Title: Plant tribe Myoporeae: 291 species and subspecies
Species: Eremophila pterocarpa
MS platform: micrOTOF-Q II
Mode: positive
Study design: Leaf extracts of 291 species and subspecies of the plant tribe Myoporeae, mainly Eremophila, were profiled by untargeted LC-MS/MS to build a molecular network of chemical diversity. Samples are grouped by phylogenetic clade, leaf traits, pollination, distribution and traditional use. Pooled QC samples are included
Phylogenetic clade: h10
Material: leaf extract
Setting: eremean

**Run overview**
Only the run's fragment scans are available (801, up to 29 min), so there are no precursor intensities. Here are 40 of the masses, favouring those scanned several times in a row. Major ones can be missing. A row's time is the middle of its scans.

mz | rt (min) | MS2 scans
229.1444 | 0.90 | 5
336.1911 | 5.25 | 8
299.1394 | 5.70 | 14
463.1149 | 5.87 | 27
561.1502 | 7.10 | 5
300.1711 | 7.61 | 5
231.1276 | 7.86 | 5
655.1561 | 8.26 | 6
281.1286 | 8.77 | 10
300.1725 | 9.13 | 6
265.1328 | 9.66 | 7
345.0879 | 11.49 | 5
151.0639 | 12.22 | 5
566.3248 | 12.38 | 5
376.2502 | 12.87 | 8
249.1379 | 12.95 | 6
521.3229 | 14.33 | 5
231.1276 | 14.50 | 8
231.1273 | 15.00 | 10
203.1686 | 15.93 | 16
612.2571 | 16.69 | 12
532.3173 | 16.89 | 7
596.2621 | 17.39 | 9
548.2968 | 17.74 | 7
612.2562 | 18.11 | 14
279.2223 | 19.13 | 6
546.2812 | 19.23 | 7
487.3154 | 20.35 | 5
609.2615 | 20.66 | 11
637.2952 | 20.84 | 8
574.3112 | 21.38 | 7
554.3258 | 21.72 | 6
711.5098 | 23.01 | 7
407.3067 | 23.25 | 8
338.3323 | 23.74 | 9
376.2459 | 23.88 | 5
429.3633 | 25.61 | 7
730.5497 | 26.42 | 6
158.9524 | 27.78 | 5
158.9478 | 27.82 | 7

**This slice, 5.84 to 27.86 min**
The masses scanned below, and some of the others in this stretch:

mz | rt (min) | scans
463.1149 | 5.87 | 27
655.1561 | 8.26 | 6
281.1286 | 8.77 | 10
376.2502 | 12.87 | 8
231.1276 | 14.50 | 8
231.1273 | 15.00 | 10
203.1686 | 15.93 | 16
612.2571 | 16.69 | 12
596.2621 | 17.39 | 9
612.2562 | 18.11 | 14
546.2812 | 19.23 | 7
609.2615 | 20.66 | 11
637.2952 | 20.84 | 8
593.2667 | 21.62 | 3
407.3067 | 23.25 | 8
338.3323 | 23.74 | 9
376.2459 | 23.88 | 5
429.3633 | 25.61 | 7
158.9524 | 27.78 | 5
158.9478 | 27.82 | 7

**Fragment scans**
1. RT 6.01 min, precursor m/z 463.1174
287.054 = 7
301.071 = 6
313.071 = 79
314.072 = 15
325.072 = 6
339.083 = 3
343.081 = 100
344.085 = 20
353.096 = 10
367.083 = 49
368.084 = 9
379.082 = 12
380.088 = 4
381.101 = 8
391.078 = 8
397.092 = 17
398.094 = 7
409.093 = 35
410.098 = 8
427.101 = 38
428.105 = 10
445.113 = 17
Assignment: Tentative composition C22H23O11+. A better scan would help confirm this.
Peak assignments:
  287.054: C15H11O6+
  301.071: C16H13O6+
  313.071: C17H13O6+
  325.072: C18H13O6+
  343.081: C18H15O7+
  367.083: C20H15O7+
  379.082: C21H15O7+
  381.101: C21H17O7+
  391.078: C22H15O7+
  397.092: C21H17O8+
  409.093: C22H17O8+ loss of 3 H2O
  427.101: C22H19O9+ loss of 2 H2O
  445.113: C22H21O10+ loss of H2O

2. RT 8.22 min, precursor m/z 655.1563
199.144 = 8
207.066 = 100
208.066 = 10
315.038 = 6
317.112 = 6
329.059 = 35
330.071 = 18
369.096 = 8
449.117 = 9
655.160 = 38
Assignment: Likely formula C32H30O15 ([M+H]+, ion C32H31O15+). Likely class: Flavonoids. A better scan would help confirm this.
Peak assignments:
  207.066: C11H11O4+
  315.038: C12H11O10+
  369.096: C20H17O7+
  655.160: C32H31O15+ (precursor)
Possible structures for C32H30O15 [M+H]+ (probability):
  COc1cc(C=CC(=O)OC2C(c3c(O)cc4oc(-c5ccc(O)c(O)c5)cc(=O)c4c3O)OC(CO)C(O)C2O)cc(OC)c1O (in silico), p=13%
  COc1cc(C=CC(=O)Oc2cc3oc(-c4ccc(O)c(O)c4)cc(=O)c3c(O)c2C2OC(CO)C(O)C(O)C2O)cc(OC)c1O (in silico), p=4%
  none of these, p=83%

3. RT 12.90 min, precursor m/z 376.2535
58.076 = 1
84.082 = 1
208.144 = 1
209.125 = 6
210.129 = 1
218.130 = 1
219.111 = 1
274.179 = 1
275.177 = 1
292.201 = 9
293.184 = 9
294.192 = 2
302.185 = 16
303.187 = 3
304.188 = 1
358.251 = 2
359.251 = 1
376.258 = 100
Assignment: [M+H]+ of C21H33N3O3, probably CC(C)(C)C(=O)Nc1cc(NC(=O)C(C)(C)C)cc(NC(=O)C(C)(C)C)c1.
Peak assignments:
  219.111: C12H15N2O2+
  274.179: C17H24NO2+
  275.177: C16H23N2O2+ (piece *c1cc(NC(=O)C(C)(C)C)cc(NC(=O)C(C)(C)C)c1)
  292.201: C16H26N3O2+ (piece *Nc1cc(NC(=O)C(C)(C)C)cc(NC(=O)C(C)(C)C)c1)
  293.184: C16H25N2O3+ loss of C5H9N
  302.185: C17H24N3O2+ loss of C4H10O
  358.251: C21H32N3O2+ loss of H2O
  376.258: C21H34N3O3+ (precursor)
Possible structures for C21H33N3O3 [M+H]+ (probability):
  CC(C)(C)C(=O)Nc1cc(NC(=O)C(C)(C)C)cc(NC(=O)C(C)(C)C)c1, p=75%
  none of these, p=25%

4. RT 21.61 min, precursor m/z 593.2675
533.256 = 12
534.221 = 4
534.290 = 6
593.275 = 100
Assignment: Tentative composition C32H42NaO9+. A better scan would help confirm this.

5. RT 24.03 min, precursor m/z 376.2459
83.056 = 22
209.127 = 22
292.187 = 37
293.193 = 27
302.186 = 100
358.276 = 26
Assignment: Tentative composition C22H34NO4+. A better scan would help confirm this.
Peak assignments:
  293.193: C21H25O+
Possible structures for C22H33NO4 [M+H]+ (probability):
  Neotuberostemonine, CCC1C2CCCCN3C(C4CC(C)C(=O)O4)CC(C4C(C)C(=O)OC14)C23, p=13%
  none of these, p=87%

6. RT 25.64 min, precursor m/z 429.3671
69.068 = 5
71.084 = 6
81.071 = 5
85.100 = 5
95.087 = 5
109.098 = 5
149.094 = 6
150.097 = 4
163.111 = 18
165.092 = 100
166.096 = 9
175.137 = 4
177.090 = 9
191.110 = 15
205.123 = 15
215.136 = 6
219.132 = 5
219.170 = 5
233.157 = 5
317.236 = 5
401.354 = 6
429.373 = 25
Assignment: Tentative composition C29H49O2+. A better scan would help confirm this.
Peak assignments:
  69.068: C5H9+
  71.084: C5H11+
  81.071: C6H9+
  85.100: C6H13+
  95.087: C7H11+
  149.094: C10H13O+
  163.111: C11H15O+
  165.092: C10H13O2+
  177.090: C11H13O2+
  205.123: C13H17O2+
  429.373: C29H49O2+ (precursor)
Possible structures for C29H48O2 [M+H]+ (probability):
  Cc1c(C)c2c(c(C)c1O)CCC(C)(C=CCC(C)CCCC(C)CCCC(C)C)O2, p=19%
  none of these, p=81%

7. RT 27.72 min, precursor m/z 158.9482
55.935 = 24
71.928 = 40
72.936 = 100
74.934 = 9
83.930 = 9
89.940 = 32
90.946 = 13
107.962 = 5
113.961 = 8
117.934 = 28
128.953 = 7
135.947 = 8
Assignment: Likely inorganic or metal-containing ion.

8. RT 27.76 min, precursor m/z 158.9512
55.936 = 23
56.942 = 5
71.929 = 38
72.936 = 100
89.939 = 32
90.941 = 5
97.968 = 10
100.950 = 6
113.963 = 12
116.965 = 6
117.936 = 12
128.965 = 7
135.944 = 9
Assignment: Likely inorganic or metal-containing ion.

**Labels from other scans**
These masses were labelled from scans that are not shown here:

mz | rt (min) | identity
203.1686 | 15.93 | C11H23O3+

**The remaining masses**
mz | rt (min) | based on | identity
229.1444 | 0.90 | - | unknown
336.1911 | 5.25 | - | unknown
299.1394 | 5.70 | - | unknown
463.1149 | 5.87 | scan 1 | tentatively C22H23O11+
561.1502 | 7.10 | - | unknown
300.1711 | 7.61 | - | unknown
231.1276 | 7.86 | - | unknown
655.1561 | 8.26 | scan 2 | probably C32H30O15 [M+H]+
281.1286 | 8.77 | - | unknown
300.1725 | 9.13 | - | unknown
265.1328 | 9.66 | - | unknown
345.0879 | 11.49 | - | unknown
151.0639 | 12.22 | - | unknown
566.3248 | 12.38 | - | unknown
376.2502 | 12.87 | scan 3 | likely CC(C)(C)C(=O)Nc1cc(NC(=O)C(C)(C)C)cc(NC(=O)C(C)(C)C)c1, C21H33N3O3 [M+H]+, usually a lab contaminant
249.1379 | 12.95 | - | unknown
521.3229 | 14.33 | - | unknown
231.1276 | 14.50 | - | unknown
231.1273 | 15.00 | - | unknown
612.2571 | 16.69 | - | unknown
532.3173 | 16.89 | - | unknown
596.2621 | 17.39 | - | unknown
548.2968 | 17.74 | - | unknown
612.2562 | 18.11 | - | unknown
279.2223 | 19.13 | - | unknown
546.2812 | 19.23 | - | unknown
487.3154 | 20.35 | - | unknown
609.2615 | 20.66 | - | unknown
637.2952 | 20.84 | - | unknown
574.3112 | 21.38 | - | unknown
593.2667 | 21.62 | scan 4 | tentatively C32H42NaO9+
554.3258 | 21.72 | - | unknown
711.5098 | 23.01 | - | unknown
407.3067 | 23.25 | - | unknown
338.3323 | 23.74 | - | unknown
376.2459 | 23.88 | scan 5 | tentatively C22H34NO4+
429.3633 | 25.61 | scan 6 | tentatively C29H49O2+
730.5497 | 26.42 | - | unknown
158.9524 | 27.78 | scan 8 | probably an inorganic or metal-containing ion
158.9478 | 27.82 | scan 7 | probably an inorganic or metal-containing ion